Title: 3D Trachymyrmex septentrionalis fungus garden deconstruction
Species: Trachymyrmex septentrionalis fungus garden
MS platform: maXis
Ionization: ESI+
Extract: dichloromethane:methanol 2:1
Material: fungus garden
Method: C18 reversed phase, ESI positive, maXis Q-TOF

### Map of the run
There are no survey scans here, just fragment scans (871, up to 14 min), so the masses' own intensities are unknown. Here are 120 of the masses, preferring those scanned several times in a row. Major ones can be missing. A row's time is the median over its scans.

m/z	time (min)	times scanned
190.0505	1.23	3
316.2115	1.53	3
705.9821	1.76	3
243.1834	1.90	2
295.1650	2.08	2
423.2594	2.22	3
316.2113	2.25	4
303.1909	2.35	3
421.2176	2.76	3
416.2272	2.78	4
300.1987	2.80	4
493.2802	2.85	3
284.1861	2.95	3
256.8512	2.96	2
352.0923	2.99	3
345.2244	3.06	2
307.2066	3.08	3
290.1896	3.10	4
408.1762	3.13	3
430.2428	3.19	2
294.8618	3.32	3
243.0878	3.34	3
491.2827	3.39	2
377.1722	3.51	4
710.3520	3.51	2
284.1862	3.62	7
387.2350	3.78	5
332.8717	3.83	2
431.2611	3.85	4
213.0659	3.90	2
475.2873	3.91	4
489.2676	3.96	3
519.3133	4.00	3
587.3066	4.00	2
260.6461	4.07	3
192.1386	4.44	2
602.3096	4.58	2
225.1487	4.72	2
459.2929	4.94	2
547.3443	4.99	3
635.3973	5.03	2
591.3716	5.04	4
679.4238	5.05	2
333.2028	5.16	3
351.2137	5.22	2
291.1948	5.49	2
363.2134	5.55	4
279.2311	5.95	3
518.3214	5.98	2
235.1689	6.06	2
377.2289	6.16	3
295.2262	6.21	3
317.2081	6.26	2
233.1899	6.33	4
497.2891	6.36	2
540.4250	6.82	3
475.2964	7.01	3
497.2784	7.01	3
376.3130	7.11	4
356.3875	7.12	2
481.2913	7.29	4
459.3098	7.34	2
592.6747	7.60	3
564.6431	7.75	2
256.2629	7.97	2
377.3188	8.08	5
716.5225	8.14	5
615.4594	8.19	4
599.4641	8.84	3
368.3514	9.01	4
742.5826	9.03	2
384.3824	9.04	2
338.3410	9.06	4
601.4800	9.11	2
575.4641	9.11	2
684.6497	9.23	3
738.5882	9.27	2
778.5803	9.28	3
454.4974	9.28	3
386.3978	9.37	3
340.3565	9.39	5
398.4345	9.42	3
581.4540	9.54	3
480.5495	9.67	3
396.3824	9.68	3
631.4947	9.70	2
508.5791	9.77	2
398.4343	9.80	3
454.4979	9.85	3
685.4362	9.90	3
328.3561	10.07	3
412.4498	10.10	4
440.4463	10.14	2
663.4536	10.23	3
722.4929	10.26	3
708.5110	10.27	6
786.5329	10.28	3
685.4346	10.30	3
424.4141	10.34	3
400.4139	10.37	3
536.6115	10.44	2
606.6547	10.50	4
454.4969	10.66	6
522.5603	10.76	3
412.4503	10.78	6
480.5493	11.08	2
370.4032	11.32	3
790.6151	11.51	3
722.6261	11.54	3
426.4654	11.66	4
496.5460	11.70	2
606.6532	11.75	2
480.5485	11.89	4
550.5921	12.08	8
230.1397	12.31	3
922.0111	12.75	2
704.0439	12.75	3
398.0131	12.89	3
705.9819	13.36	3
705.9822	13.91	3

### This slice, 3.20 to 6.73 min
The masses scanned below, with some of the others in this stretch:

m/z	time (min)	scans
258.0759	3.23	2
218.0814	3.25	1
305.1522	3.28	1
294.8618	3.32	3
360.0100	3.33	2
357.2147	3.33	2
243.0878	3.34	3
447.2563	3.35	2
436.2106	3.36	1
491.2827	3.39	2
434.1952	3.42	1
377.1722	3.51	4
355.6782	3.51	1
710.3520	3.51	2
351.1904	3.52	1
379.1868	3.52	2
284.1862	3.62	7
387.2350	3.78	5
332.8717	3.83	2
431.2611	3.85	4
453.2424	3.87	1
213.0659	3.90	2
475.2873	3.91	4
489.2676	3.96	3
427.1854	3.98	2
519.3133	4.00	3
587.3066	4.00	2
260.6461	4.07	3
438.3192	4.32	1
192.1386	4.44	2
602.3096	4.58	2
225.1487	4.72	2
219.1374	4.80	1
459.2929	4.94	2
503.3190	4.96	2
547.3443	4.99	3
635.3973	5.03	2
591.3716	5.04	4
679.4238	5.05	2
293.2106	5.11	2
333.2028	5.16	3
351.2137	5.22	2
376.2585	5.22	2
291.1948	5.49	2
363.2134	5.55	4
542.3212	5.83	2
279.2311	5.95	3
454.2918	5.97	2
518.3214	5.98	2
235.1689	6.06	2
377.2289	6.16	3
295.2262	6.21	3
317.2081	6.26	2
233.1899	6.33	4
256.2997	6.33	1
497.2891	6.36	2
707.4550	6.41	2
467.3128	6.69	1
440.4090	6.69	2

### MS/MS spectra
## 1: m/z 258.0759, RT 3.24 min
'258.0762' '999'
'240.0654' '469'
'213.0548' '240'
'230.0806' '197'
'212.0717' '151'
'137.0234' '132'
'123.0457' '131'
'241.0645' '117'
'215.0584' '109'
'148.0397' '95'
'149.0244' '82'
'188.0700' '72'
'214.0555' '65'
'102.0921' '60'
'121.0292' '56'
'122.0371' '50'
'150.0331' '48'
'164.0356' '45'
Likely formula C14H11NO4 ([M+H]+, ion C14H12NO4+).
Possible structures for C14H11NO4 [M+H]+ (probability): Clitocybin A, O=C1c2cc(O)cc(O)c2CN1c1ccc(O)cc1 15%; none of these 85%
Peaks: m/z 121.0292 C7H5O2+; m/z 122.0371 C7H6O2+•; m/z 137.0234 C7H5O3+; m/z 148.0397 C8H6NO2+; m/z 149.0244 C8H5O3+; m/z 164.0356 C8H6NO3+; m/z 188.0700 C11H10NO2+; m/z 212.0717 C13H10NO2+; m/z 213.0548 C13H9O3+; m/z 215.0584 C12H9NO3+•; m/z 230.0806 C13H12NO3+; m/z 240.0654 C14H10NO3+; m/z 258.0762 precursor

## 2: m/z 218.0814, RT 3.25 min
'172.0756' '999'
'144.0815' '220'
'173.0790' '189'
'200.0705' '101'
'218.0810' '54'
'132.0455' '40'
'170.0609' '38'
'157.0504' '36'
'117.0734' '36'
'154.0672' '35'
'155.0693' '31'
Likely formula C12H11NO3 ([M+H]+, ion C12H12NO3+).
Peaks: m/z 132.0455 C8H6NO+; m/z 144.0815 C10H10N+; m/z 172.0756 C11H10NO+; m/z 200.0705 C12H10NO2+; m/z 218.0810 precursor

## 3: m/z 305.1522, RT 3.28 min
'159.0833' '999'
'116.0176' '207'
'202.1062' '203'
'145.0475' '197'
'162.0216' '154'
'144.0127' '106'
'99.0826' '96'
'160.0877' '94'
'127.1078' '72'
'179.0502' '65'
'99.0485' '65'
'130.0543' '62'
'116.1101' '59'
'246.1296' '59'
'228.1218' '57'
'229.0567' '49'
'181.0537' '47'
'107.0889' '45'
Likely formula C13H24N2O4S ([M+H]+, ion C13H25N2O4S+). Class: Carboxylic acids and derivatives. This scan alone may not settle the call.
Peaks: m/z 116.0176 C4H6NOS+; m/z 144.0127 C5H6NO2S+; m/z 159.0833 C8H15OS+; m/z 179.0502 C5H11N2O3S+; m/z 181.0537 C6H13O4S+

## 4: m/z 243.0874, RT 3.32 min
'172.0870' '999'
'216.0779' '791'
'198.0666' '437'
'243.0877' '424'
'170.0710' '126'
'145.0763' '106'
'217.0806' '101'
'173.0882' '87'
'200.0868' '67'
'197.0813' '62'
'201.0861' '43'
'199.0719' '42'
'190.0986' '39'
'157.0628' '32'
Neutral formula C12H10N4O2 ([M+H]+); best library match lumichrome, SMILES c1(C)cc2nc3c(=O)[nH]c(=O)[nH]c3nc2cc1C. Compound class: Pteridines and derivatives.
Peaks: m/z 145.0763 C9H9N2+; m/z 170.0710 C10H8N3+; m/z 172.0870 C10H10N3+; m/z 198.0666 C11H8N3O+; m/z 216.0779 C11H10N3O2+; m/z 243.0877 precursor

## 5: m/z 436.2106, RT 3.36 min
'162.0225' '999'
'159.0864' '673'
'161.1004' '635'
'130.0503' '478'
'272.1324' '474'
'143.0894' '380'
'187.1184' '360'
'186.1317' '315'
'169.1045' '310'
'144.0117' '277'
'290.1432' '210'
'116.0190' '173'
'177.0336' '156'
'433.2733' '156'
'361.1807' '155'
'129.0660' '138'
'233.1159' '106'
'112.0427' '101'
Likely formula C18H33N3O7S ([M+H]+, ion C18H34N3O7S+). Class: Carboxylic acids and derivatives.
Peaks: m/z 129.0660 C5H9N2O2+; m/z 130.0503 C5H8NO3+; m/z 143.0894 C8H15S+; m/z 144.0117 C5H6NO2S+; m/z 161.1004 C8H17OS+; m/z 162.0225 C5H8NO3S+; m/z 169.1045 C10H17S+; m/z 186.1317 C10H20NS+; m/z 233.1159 C12H15N3O2+•; m/z 272.1324 C13H22NO3S+; m/z 290.1432 C13H24NO4S+; m/z 361.1807 C16H29N2O5S+

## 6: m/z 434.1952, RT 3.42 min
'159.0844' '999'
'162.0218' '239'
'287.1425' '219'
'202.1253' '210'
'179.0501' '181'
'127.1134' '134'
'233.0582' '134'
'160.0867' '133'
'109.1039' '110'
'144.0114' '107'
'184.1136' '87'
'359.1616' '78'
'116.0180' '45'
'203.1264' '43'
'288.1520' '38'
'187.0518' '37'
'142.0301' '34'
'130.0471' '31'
Likely formula C18H31N3O7S ([M+H]+, ion C18H32N3O7S+). Class: Carboxylic acids and derivatives.
Possible structures for C18H31N3O7S [M+H]+ (probability): CCCCCC(=O)CCSCC(NC(=O)CCC(N)C(=O)O)C(=O)NCC(=O)O (in silico) 21%; none of these 79%
Peaks: m/z 144.0114 C5H6NO2S+; m/z 159.0844 C8H15OS+; m/z 184.1136 C13H14N+; m/z 202.1253 C10H20NOS+; m/z 287.1425 C13H23N2O3S+

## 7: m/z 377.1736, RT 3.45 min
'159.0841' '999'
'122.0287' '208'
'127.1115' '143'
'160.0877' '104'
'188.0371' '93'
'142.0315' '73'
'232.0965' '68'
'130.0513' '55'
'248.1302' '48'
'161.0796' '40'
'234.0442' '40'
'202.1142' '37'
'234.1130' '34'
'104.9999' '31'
Likely formula C16H28N2O6S ([M+H]+, ion C16H29N2O6S+). Class: Carboxylic acids and derivatives.
Possible structures for C16H28N2O6S [M+H]+ (probability): CCCCCC(=O)CCSCC(NC(=O)CCC(N)C(=O)O)C(=O)O (in silico) 19%; none of these 81%
Peaks: m/z 127.1115 C8H15O+; m/z 130.0513 C5H8NO3+; m/z 142.0315 C6H8NOS+; m/z 159.0841 C8H15OS+; m/z 232.0965 C13H14NO3+; m/z 248.1302 C14H18NO3+

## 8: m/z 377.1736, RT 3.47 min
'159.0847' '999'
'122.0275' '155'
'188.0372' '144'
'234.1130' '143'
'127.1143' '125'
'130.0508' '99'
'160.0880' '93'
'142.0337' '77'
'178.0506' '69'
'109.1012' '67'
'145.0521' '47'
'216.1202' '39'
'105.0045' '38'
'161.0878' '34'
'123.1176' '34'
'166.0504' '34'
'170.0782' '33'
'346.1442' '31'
Likely formula C16H28N2O6S ([M+H]+, ion C16H29N2O6S+). Class: Carboxylic acids and derivatives.
Possible structures for C16H28N2O6S [M+H]+ (probability): CCCCCC(=O)CCSCC(NC(=O)CCC(N)C(=O)O)C(=O)O (in silico) 19%; none of these 81%
Peaks: m/z 109.1012 C8H13+; m/z 122.0275 C3H8NO2S+; m/z 130.0508 C5H8NO3+; m/z 142.0337 C6H8NOS+; m/z 159.0847 C8H15OS+; m/z 178.0506 C9H8NO3+; m/z 234.1130 C13H16NO3+

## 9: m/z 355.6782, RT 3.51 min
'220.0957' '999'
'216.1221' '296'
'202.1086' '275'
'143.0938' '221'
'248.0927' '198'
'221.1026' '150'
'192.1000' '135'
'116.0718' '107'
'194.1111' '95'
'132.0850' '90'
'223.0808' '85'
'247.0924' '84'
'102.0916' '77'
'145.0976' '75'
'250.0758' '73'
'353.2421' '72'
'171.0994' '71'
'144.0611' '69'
Fragments with one fitting formula: 145.0976 C6H13N2O2+, 116.0718 C5H10NO2+. No formula scored well. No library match.

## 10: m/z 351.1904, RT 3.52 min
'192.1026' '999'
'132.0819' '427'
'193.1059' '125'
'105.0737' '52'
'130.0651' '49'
Likely formula C18H26N2O5 ([M+H]+, ion C18H27N2O5+). Class: Carboxylic acids and derivatives.
Possible structures for C18H26N2O5 [M+H]+ (probability): CC(C)CC(NC(=O)C(Cc1ccccc1)NCCC(=O)O)C(=O)O 37%; none of these 63%
Peaks: m/z 130.0651 C9H8N+; m/z 132.0819 C9H10N+; m/z 192.1026 C11H14NO2+

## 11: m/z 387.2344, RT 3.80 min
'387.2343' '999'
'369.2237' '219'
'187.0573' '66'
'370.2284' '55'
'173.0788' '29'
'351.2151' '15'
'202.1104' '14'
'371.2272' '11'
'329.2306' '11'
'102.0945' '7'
Likely formula C18H36O7 ([M+Na]+, ion C18H36NaO7+).
Peaks: m/z 173.0788 C6H14NaO4+; m/z 187.0573 C6H12NaO5+; m/z 329.2306 C16H34NaO5+; m/z 369.2237 C18H34NaO6+; m/z 387.2343 precursor

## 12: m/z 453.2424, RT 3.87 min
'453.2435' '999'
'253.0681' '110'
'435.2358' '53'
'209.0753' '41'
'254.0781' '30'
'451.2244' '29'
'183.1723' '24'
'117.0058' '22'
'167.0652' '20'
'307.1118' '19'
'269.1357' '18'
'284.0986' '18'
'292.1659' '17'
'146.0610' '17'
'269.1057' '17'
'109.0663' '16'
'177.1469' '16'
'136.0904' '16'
Best formula C21H33FN6O2S as [M+H]+; not identified further.
Peaks: m/z 109.0663 C4H10FO2+; m/z 136.0904 C4H14N3S+; m/z 253.0681 C9H10FN6S+; m/z 284.0986 C11H15FN5OS+; m/z 307.1118 C13H17N5O2S+•; m/z 435.2358 C21H32FN6OS+; m/z 453.2435 precursor

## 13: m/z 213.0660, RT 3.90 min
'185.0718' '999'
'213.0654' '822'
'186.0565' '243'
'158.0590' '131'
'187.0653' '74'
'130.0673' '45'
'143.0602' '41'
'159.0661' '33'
[M+H]+ of 2-Amino-3H-phenoxazin-3-one (C12H8N2O2); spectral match. Nc1cc2nc3ccccc3oc-2cc1=O. Compound class: Benzoxazines.
Peaks: m/z 143.0602 C9H7N2+; m/z 185.0718 C11H9N2O+; m/z 186.0565 C11H8NO2+; m/z 213.0654 precursor

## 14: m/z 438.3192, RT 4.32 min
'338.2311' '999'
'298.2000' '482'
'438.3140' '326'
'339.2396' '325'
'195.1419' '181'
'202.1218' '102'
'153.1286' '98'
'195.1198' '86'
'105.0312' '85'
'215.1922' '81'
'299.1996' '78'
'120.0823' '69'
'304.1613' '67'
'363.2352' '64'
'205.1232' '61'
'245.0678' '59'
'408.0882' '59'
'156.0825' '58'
Fragments with one fitting formula: 153.1286 C10H17O+, 120.0823 C8H10N+. No formula scored well. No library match.

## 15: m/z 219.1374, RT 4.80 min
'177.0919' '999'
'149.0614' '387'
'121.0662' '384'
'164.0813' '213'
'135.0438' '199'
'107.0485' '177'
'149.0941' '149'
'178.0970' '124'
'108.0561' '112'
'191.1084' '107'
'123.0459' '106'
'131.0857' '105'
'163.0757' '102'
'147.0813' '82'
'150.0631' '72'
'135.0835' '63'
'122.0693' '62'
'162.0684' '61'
The ion is C14H19O2+.
Possible structures (probability): 2,2,7,7-tetramethyl-3,6-dihydrofuro[3,2-g][1]benzofuran, CC1(C)Cc2ccc3c(c2O1)OC(C)(C)C3 as [M+H]+ 23%; 2,2-dimethyl-7-(2-methylprop-2-enoxy)-3H-1-benzofuran, C=C(C)COc1cccc2c1OC(C)(C)C2 as [M+H]+ 5%; CC(C)(O)COc1cccc2c1OC(C)(C)C2 as [M+H-H2O]+ 4%; 3,7-dimethyl-2,3,4,7,8,9-hexahydropyrano[2,3-g]chromene, CC1COc2cc3c(cc2C1)OC(C)CC3 as [M+H]+ 3%; none of these 65%
Peaks: m/z 107.0485 C7H7O+; m/z 121.0662 C8H9O+; m/z 131.0857 C10H11+; m/z 135.0438 C8H7O2+; m/z 147.0813 C10H11O+; m/z 163.0757 C10H11O2+; m/z 177.0919 C11H13O2+; m/z 191.1084 C12H15O2+

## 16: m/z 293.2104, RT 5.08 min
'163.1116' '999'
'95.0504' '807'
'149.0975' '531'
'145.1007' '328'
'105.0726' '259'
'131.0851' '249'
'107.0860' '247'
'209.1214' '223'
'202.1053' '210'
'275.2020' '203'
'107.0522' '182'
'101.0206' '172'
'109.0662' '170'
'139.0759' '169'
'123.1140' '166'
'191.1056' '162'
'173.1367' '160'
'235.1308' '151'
The ion is C18H29O3+.
Peaks: m/z 95.0504 C6H7O+; m/z 107.0860 C8H11+; m/z 109.0662 C7H9O+; m/z 131.0851 C10H11+; m/z 139.0759 C8H11O2+; m/z 145.1007 C11H13+; m/z 149.0975 C10H13O+; m/z 163.1116 C11H15O+; m/z 275.2020 C18H27O2+

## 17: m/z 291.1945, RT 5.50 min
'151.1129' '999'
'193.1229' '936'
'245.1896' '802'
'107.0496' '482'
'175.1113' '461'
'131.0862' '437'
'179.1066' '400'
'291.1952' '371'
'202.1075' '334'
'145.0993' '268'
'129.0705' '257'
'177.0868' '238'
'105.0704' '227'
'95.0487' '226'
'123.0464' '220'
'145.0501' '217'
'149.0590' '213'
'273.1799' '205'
The ion is C18H27O3+.
Peaks: m/z 95.0487 C6H7O+; m/z 105.0704 C8H9+; m/z 107.0496 C7H7O+; m/z 129.0705 C10H9+; m/z 131.0862 C10H11+; m/z 151.1129 C10H15O+; m/z 175.1113 C12H15O+; m/z 179.1066 C11H15O2+; m/z 193.1229 C12H17O2+; m/z 245.1896 C17H25O+; m/z 291.1952 precursor

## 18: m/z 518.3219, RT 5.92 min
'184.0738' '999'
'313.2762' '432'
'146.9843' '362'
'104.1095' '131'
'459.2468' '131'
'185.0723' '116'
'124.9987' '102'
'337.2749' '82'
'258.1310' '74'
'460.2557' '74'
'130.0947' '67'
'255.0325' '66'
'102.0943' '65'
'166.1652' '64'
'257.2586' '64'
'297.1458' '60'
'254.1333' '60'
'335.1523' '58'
The ion is C24H50NNaO7P+. Class: Glycerophospholipids.
Peaks: m/z 146.9843 C4H4O4P+; m/z 297.1458 C12H26O6P+; m/z 313.2762 C19H37O3+; m/z 337.2749 C21H37O3+; m/z 459.2468 C21H41NaO7P+

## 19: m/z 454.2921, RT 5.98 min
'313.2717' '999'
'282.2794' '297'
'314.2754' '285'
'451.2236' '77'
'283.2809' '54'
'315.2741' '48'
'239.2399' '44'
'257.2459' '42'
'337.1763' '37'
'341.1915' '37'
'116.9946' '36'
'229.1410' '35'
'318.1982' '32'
Level 3: LPE 16:0 | C21H44NO7P | [M+H]+.
Peaks: m/z 282.2794 C18H36NO+

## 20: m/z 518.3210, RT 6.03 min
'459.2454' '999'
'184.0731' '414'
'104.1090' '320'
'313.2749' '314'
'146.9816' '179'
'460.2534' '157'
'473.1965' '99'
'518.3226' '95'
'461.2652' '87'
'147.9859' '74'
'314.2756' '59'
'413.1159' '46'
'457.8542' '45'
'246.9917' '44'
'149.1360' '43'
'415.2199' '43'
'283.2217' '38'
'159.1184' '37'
The ion is C24H50NNaO7P+. This scan alone may not settle the call.

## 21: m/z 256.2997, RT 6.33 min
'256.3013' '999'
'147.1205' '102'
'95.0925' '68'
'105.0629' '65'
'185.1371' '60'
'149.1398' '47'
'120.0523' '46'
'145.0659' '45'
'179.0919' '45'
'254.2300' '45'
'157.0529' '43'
Ion formula probably C17H38N+.

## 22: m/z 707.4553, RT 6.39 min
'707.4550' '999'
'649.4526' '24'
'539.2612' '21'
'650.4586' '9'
Ion formula probably C34H68NaO13+.
Possible structures for C34H68O13 [M+Na]+ (probability): CCCCCCCCCCCCOCCOCCOCCOCCOCCOCCOCCOCCOCCOCCOCC(=O)O 39%; none of these 61%

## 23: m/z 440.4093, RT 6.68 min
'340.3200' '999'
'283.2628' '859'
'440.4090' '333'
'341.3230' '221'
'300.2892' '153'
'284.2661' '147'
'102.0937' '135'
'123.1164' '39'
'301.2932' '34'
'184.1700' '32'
Likely formula C27H53NO3 ([M+H]+, ion C27H54NO3+).
Possible structures for C27H53NO3 [M+H]+ (probability): CCCCCCCCCCCCCCCC(=O)OCCN1C(C)(C)CC(O)CC1(C)C (in silico) 20%; none of these 80%
Peaks: m/z 283.2628 C18H35O2+; m/z 300.2892 C18H38NO2+; m/z 340.3200 C21H42NO2+; m/z 440.4090 precursor

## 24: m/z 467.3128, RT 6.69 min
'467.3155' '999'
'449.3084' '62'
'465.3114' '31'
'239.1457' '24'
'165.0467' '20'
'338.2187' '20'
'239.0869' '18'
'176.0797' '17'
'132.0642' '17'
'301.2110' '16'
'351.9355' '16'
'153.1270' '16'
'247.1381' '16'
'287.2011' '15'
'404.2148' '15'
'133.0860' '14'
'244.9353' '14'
Ion formula probably C28H44NaO4+. This ion alone may not settle the call.

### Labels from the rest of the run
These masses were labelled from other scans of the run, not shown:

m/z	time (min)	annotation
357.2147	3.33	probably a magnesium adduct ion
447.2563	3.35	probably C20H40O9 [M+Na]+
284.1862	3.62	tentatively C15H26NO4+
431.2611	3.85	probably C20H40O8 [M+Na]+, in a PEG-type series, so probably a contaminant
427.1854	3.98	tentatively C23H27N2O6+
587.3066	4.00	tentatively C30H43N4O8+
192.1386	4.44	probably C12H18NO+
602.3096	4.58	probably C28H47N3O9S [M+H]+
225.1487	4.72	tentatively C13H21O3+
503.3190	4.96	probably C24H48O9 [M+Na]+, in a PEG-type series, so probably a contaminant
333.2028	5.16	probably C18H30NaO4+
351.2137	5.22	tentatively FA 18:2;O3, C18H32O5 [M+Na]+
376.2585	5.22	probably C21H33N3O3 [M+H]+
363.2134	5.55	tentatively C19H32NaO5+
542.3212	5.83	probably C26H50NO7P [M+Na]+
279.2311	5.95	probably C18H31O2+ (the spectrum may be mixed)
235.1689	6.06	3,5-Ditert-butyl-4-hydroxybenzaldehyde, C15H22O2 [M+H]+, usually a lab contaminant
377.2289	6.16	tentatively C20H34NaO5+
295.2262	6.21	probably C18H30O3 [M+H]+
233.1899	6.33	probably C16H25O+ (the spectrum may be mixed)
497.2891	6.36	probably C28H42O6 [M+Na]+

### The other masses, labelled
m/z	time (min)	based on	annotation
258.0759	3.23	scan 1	probably C14H11NO4 [M+H]+
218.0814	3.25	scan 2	probably C12H11NO3 [M+H]+
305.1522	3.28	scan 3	probably C13H24N2O4S [M+H]+
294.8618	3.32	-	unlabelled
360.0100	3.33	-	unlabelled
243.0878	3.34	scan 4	putatively lumichrome, C12H10N4O2 [M+H]+
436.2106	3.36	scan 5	probably C18H33N3O7S [M+H]+
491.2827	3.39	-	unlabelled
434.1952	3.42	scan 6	probably C18H31N3O7S [M+H]+
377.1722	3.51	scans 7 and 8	probably C16H28N2O6S [M+H]+
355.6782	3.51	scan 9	unlabelled
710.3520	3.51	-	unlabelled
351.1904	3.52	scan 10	probably C18H26N2O5 [M+H]+
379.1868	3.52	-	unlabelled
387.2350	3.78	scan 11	probably C18H36O7 [M+Na]+, in a PEG-type series, so probably a contaminant
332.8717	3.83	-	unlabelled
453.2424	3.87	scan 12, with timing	probably C21H33FN6O2S [M+H]+, though it may just be [M+2Na-H]+ of the molecule that gives 431.2611 (C20H40O8)
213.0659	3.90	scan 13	putatively 2-Amino-3H-phenoxazin-3-one, C12H8N2O2 [M+H]+
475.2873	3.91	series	likely an ethoxylated polymer, in a series with steps of C2H4O
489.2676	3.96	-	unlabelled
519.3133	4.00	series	likely an ethoxylated polymer, in a series with steps of C2H4O
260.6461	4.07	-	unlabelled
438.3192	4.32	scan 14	unlabelled
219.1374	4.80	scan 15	C14H19O2+
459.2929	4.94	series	likely an ethoxylated polymer, in a series with steps of C2H4O
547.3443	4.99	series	likely an ethoxylated polymer, in a series with steps of C2H4O
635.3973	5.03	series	likely an ethoxylated polymer, in a series with steps of C2H4O
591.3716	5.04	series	likely an ethoxylated polymer, in a series with steps of C2H4O
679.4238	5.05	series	likely an ethoxylated polymer, in a series with steps of C2H4O
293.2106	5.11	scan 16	C18H29O3+
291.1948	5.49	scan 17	C18H27O3+
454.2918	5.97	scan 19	LPE 16:0, C21H44NO7P [M+H]+
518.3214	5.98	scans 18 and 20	C24H50NNaO7P+
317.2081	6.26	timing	probably [M+Na]+ of the molecule that gives 295.2262 (C18H30O3)
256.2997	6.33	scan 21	tentatively C17H38N+
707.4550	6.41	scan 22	tentatively C34H68NaO13+
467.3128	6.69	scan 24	tentatively C28H44NaO4+
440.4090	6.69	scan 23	probably C27H53NO3 [M+H]+

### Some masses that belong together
- At 6.21 min, 2 masses probably come from one molecule, C18H30O3: 295.2262 [M+H]+ and 317.2081 [M+Na]+.